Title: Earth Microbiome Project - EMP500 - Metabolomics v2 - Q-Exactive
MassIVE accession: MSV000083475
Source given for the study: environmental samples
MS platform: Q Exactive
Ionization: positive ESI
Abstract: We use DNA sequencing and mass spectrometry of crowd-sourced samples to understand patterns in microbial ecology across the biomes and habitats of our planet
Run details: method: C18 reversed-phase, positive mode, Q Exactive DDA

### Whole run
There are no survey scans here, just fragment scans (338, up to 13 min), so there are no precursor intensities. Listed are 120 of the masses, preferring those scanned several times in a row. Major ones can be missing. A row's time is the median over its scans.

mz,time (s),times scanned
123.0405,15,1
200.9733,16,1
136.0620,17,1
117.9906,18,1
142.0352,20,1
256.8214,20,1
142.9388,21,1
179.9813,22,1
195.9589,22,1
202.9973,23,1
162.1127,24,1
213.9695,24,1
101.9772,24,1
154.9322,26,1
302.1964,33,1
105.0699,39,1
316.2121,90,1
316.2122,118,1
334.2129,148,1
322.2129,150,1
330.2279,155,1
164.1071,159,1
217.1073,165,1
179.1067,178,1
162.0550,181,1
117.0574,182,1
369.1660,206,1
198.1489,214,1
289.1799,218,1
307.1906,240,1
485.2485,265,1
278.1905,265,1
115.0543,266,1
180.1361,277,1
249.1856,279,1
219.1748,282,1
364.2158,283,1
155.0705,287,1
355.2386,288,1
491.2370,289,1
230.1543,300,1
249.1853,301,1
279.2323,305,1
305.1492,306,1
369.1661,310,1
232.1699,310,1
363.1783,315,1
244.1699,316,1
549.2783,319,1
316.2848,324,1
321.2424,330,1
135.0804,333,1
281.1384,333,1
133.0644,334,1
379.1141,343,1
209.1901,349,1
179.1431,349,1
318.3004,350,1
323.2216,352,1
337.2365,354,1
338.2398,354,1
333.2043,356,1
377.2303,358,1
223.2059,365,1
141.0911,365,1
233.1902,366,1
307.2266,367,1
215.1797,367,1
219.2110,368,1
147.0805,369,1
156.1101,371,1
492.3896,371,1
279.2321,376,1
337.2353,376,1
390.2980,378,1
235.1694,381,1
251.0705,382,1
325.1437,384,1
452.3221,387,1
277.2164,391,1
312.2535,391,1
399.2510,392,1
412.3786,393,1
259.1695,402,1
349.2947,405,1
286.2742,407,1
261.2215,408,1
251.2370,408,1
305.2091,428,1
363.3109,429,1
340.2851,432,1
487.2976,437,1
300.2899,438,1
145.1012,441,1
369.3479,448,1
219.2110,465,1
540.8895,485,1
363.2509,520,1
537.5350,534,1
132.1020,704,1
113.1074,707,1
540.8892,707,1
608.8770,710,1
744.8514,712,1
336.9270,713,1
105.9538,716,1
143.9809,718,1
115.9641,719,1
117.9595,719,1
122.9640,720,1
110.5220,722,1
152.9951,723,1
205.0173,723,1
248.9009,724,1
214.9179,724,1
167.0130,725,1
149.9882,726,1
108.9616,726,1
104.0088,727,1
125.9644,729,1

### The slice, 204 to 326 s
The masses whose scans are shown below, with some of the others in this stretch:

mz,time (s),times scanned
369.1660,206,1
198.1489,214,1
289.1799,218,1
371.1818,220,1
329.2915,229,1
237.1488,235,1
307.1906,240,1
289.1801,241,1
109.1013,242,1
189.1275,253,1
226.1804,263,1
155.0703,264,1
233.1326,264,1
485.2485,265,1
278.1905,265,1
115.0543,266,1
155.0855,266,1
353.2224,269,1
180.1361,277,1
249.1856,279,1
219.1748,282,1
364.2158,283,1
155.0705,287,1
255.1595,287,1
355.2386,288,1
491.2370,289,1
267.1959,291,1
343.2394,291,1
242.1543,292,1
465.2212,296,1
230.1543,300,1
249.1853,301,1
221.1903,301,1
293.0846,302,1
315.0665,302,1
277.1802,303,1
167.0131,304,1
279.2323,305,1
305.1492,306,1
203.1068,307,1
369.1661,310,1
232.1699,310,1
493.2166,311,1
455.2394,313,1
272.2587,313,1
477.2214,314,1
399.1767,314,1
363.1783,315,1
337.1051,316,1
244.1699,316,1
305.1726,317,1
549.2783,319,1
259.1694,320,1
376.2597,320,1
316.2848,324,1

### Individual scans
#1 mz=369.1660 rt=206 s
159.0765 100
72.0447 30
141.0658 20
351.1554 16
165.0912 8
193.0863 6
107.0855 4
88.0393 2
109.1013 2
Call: Likely formula C17H24N2O7 ([M+H]+, ion C17H25N2O7+). Estimated probability 0.81. Class: Carboxylic acids and derivatives.
Peaks:
72.0447: C3H6NO+
141.0658: C6H9N2O2+
159.0765: C6H11N2O3+
165.0912: C10H13O2+
193.0863: C11H13O3+
351.1554: C17H23N2O6+

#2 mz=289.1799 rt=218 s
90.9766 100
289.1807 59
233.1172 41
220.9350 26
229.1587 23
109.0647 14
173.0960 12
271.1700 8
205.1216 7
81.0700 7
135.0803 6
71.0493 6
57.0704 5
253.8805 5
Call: Ion formula probably C18H25O3+.

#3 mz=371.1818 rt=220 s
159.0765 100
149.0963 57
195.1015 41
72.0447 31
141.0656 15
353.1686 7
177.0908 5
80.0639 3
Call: Likely formula C17H26N2O7 ([M+H]+, ion C17H27N2O7+). Estimated probability 0.71.
Peaks:
72.0447: C3H6NO+
141.0656: C6H9N2O2+
149.0963: C10H13O+
159.0765: C6H11N2O3+
177.0908: C11H13O2+
195.1015: C11H15O3+

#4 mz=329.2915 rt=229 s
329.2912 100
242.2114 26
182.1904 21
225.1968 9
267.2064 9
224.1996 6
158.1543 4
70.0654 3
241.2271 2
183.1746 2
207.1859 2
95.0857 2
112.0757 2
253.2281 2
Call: Fragments with one fitting formula: 158.1543 C9H20NO+, 112.0757 C6H10NO+, 95.0857 C7H11+, 70.0654 C4H8N+. Tentative formulas, best first: C17H37N4O2+ 0.19.

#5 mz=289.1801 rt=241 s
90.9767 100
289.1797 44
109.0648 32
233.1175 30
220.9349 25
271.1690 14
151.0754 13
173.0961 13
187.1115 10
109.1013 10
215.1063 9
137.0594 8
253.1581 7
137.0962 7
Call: Composition C18H25O3+; not identified further.

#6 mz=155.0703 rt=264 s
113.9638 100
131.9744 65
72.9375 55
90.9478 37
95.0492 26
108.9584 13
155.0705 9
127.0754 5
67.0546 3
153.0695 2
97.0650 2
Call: Composition C8H11O3+; not identified further. Some main peaks are unassigned, so the spectrum may be mixed.

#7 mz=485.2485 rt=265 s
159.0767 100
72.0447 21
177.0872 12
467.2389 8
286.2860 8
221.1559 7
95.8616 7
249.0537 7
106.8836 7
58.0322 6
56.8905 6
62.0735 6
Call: Fragments with one fitting formula: 159.0767 C6H11N2O3+, 72.0447 C3H6NO+.

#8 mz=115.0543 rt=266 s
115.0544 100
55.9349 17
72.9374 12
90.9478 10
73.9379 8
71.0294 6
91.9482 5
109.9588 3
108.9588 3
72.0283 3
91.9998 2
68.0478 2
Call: Reads as inorganic or metal-containing ion. A better scan would help confirm this. Estimated probability 0.78.

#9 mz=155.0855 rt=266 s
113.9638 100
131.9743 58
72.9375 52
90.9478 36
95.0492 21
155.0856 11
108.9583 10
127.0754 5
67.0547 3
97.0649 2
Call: Ion formula probably C12H11+. May be an in-source fragment. Some main peaks are unassigned, so the spectrum may be mixed.

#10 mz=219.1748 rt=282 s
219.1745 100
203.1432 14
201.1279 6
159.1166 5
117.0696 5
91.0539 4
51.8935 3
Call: Ion formula probably C15H23O+. Estimated probability 0.71.
Peaks:
91.0539: C7H7+
117.0696: C9H9+
159.1166: C12H15+
203.1432: C14H19O+
219.1745: C15H23O+ (precursor)

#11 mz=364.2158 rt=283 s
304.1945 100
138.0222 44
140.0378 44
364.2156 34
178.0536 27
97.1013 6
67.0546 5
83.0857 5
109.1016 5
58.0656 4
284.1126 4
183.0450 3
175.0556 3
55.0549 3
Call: Ion formula probably C17H34NO5S+. Estimated probability 0.67.
Peaks:
58.0656: C3H8N+
67.0546: C5H7+
83.0857: C6H11+
97.1013: C7H13+
109.1016: C8H13+
138.0222: C3H8NO3S+
140.0378: C3H10NO3S+
178.0536: C6H12NO3S+
304.1945: C15H30NO3S+
364.2156: C17H34NO5S+ (precursor)

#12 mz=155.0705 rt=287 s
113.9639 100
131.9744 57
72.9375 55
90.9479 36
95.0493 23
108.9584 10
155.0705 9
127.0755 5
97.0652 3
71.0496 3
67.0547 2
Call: Composition C8H11O3+; not identified further. Some main peaks are unassigned, so the spectrum may be mixed.

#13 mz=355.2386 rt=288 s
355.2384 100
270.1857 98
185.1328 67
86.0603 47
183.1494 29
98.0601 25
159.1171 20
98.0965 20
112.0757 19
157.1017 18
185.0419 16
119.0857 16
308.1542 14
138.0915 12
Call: Ion formula probably C22H31N2O2+. Estimated probability 0.82.
Peaks:
86.0603: C4H8NO+
98.0601: C5H8NO+
98.0965: C6H12N+
112.0757: C6H10NO+
119.0857: C9H11+
138.0915: C8H12NO+
157.1017: C12H13+
159.1171: C12H15+
183.1494: C10H19N2O+
185.1328: C14H17+
270.1857: C18H24NO+
355.2384: C22H31N2O2+ (precursor)

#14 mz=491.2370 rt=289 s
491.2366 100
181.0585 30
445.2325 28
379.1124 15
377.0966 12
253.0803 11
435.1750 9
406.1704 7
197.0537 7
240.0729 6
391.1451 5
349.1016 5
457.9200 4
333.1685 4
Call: Neutral losses: CH2O2 to 445.2325, C4H8 to 435.1750. Tentative formulas, best first: C23H36N2NaO8+ 0.37.

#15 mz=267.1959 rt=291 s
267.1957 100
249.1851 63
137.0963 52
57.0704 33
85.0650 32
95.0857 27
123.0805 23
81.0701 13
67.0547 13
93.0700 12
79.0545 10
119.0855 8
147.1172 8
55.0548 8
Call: Likely formula C16H26O3 ([M+H]+, ion C16H27O3+). Estimated probability 0.80.
Peaks:
55.0548: C4H7+
57.0704: C4H9+
67.0547: C5H7+
79.0545: C6H7+
81.0701: C6H9+
85.0650: C5H9O+
93.0700: C7H9+
95.0857: C7H11+
119.0855: C9H11+
123.0805: C8H11O+
137.0963: C9H13O+
147.1172: C11H15+
249.1851: C16H25O2+
267.1957: C16H27O3+ (precursor)
Possible structures for C16H26O3 [M+H]+ (probability):
9-(5-propylfuran-2-yl)nonanoic acid, CCCc1ccc(CCCCCCCCC(=O)O)o1 (24%)
5-Butyl-2-furanoctanoic acid, CCCCc1ccc(CCCCCCCC(=O)O)o1 (13%)
other (63%)

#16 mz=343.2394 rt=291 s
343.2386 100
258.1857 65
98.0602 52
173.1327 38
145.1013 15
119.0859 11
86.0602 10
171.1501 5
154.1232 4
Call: Fragments with one fitting formula: 173.1327 C13H17+, 154.1232 C9H16NO+, 145.1013 C11H13+, 119.0859 C9H11+, 98.0602 C5H8NO+, 86.0602 C4H8NO+.

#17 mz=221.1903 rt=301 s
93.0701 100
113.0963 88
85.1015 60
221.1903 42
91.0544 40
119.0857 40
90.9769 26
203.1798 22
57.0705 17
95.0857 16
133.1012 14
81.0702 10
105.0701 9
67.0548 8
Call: Composition C15H25O+; not identified further. Estimated probability 1.00.
Peaks:
57.0705: C4H9+
67.0548: C5H7+
81.0702: C6H9+
85.1015: C6H13+
91.0544: C7H7+
93.0701: C7H9+
95.0857: C7H11+
105.0701: C8H9+
113.0963: C7H13O+
119.0857: C9H11+
133.1012: C10H13+
203.1798: C15H23+
221.1903: C15H25O+ (precursor)

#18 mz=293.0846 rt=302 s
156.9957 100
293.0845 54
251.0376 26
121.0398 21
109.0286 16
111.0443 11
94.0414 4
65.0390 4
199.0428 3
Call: [M+H]+ of C15H16O4S: 4-((4-Isopropoxyphenyl)sulfonyl)phenol, CC(C)Oc1ccc(S(=O)(=O)c2ccc(O)cc2)cc1. Estimated probability 0.91. Class: Benzene and substituted derivatives.
Peaks:
109.0286: C6H5O2+
111.0443: C6H7O2+
156.9957: C6H5O3S+
251.0376: C12H11O4S+
293.0845: C15H17O4S+ (precursor)
Possible structures for C15H16O4S [M+H]+ (probability):
4-((4-Isopropoxyphenyl)sulfonyl)phenol, CC(C)Oc1ccc(S(=O)(=O)c2ccc(O)cc2)cc1 (91%)
other (9%)

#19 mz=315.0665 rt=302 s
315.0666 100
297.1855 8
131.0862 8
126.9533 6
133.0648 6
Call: Appears at about the same time as scan 18, and together they fit one molecule, C15H16O4S, as [M+H]+ there and [M+Na]+ here. So this ion is probably C15H16NaO4S+.

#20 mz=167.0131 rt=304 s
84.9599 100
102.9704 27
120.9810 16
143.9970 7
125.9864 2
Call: Reads as inorganic or metal-containing ion. Estimated probability 0.80.

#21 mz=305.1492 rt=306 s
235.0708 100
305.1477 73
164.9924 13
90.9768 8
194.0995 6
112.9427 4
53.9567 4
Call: Tentative formulas, best first: C12H27NaO5P+ 0.22.

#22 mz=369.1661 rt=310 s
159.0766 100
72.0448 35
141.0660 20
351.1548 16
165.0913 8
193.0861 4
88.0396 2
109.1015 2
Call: Likely formula C17H24N2O7 ([M+H]+, ion C17H25N2O7+). Estimated probability 0.81. Class: Carboxylic acids and derivatives.
Peaks:
72.0448: C3H6NO+
141.0660: C6H9N2O2+
159.0766: C6H11N2O3+
165.0913: C10H13O2+
193.0861: C11H13O3+
351.1548: C17H23N2O6+

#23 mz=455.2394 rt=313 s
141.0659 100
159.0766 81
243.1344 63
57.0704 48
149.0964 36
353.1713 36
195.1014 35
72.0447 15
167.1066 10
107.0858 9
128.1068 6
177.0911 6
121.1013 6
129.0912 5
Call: Tentative formulas, best first: C22H35N2O8+ 0.51. Under C22H35N2O8+: fragments: 353.1713 C17H25N2O6+, 243.1344 C11H19N2O4+, 195.1014 C11H15O3+, 177.0911 C11H13O2+, 167.1066 C10H15O2+, 159.0766 C6H11N2O3+, 149.0964 C10H13O+, 141.0659 C6H9N2O2+, 129.0912 C7H13O2+, 128.1068 C7H14NO+, 121.1013 C9H13+, 107.0858 C8H11+, 72.0447 C3H6NO+, 57.0704 C4H9+.

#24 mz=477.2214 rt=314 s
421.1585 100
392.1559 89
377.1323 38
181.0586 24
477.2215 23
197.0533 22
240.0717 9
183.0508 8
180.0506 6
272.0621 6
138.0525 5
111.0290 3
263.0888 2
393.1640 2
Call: Neutral losses: C4H8 to 421.1585. Tentative formulas, best first: C22H34N2NaO8+ 0.12.

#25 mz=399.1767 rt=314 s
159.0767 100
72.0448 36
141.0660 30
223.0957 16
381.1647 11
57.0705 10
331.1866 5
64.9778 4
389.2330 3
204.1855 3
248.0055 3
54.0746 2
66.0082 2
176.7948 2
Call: Ion formula probably C18H27N2O8+. Estimated probability 0.54.
Peaks:
57.0705: C4H9+
72.0448: C3H6NO+
141.0660: C6H9N2O2+
159.0767: C6H11N2O3+
223.0957: C12H15O4+

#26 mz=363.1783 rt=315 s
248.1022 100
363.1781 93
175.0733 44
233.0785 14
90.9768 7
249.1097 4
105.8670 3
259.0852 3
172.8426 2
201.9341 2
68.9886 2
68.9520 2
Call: Likely formula C18H28O6 ([M+Na]+, ion C18H28NaO6+). Estimated probability 0.78.
Peaks:
175.0733: C9H12NaO2+
233.0785: C11H14NaO4+
248.1022: C12H17NaO4+•
363.1781: C18H28NaO6+ (precursor)

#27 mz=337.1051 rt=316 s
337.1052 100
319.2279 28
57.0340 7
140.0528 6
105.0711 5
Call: Ion formula probably C18H18NaO5+. A better scan would help confirm this.

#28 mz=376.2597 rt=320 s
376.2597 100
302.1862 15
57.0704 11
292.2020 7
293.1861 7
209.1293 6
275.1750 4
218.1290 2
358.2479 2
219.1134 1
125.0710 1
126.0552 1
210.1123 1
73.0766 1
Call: [M+H]+ of C21H33N3O3, probably CC(C)(C)C(=O)Nc1cc(NC(=O)C(C)(C)C)cc(NC(=O)C(C)(C)C)c1. Estimated probability 0.75. Class: Benzene and substituted derivatives.
Peaks:
57.0704: C4H9+
125.0710: C6H9N2O+
126.0552: C6H8NO2+
209.1293: C11H17N2O2+
210.1123: C11H16NO3+
218.1290: C12H16N3O+
219.1134: C12H15N2O2+
275.1750: C16H23N2O2+
292.2020: C16H26N3O2+
293.1861: C16H25N2O3+
302.1862: C17H24N3O2+
376.2597: C21H34N3O3+ (precursor)
Possible structures for C21H33N3O3 [M+H]+ (probability):
CC(C)(C)C(=O)Nc1cc(NC(=O)C(C)(C)C)cc(NC(=O)C(C)(C)C)c1 (75%)
other (25%)

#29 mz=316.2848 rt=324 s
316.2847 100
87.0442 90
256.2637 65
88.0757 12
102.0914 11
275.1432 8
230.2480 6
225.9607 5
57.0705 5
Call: [M+H]+ of C18H37NO3; a weak lead is 2-[dodecyl(2-hydroxyethyl)amino]ethyl acetate, CCCCCCCCCCCCN(CCO)CCOC(C)=O or something close to it. Estimated probability 0.51.
Peaks:
57.0705: C4H9+
87.0442: C4H7O2+
88.0757: C4H10NO+
102.0914: C5H12NO+
230.2480: C14H32NO+
256.2637: C16H34NO+
316.2847: C18H38NO3+ (precursor)
Possible structures for C18H37NO3 [M+H]+ (probability):
2-[dodecyl(2-hydroxyethyl)amino]ethyl acetate, CCCCCCCCCCCCN(CCO)CCOC(C)=O (35%)
other (65%)

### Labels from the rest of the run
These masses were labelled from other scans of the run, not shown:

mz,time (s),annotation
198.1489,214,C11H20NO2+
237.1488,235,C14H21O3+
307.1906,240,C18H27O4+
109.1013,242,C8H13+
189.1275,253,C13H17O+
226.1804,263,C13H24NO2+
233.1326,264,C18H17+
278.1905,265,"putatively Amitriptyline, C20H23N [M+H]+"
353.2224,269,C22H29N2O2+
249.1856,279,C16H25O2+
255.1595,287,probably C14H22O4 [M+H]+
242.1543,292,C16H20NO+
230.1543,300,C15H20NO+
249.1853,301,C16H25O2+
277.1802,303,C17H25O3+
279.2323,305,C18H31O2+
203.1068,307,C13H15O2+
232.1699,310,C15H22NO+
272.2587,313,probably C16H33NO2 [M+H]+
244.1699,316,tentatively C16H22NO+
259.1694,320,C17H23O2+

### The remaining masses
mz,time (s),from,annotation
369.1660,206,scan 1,probably C17H24N2O7 [M+H]+
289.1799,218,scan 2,tentatively C18H25O3+
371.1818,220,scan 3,probably C17H26N2O7 [M+H]+
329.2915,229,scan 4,no label
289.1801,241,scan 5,probably C18H25O3+
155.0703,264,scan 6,probably C8H11O3+ (the spectrum may be mixed)
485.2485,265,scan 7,no label
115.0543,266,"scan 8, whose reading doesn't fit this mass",no label
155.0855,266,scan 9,tentatively C12H11+ (the spectrum may be mixed)
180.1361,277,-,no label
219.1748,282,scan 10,tentatively C15H23O+
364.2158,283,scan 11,tentatively C17H34NO5S+
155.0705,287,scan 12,probably C8H11O3+ (the spectrum may be mixed)
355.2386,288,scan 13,tentatively C22H31N2O2+
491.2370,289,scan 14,no label
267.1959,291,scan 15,probably C16H26O3 [M+H]+
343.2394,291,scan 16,no label
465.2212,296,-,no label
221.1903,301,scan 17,C15H25O+
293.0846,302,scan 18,"4-((4-Isopropoxyphenyl)sulfonyl)phenol, C15H16O4S [M+H]+, usually a lab contaminant"
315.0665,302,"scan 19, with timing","probably [M+Na]+ of the molecule that gives 293.0846 (4-((4-Isopropoxyphenyl)sulfonyl)phenol), usually a lab contaminant"
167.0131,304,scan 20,probably an inorganic or metal-containing ion
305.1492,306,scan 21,no label
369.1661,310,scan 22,probably C17H24N2O7 [M+H]+
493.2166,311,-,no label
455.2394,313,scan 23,no label
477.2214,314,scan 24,no label
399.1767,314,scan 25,tentatively C18H27N2O8+
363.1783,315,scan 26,probably C18H28O6 [M+Na]+
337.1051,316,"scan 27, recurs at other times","tentatively C18H18NaO5+ (perhaps background, or a peak's tail)"
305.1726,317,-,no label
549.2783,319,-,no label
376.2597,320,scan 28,"likely CC(C)(C)C(=O)Nc1cc(NC(=O)C(C)(C)C)cc(NC(=O)C(C)(C)C)c1, C21H33N3O3 [M+H]+, usually a lab contaminant"
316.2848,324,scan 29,"tentatively 2-[dodecyl(2-hydroxyethyl)amino]ethyl acetate or an isomer, C18H37NO3 [M+H]+, usually a lab contaminant"

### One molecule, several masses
- At 302 s, 2 masses probably come from one molecule, 4-((4-Isopropoxyphenyl)sulfonyl)phenol (C15H16O4S), usually a lab contaminant: 293.0846 [M+H]+ and 315.0665 [M+Na]+.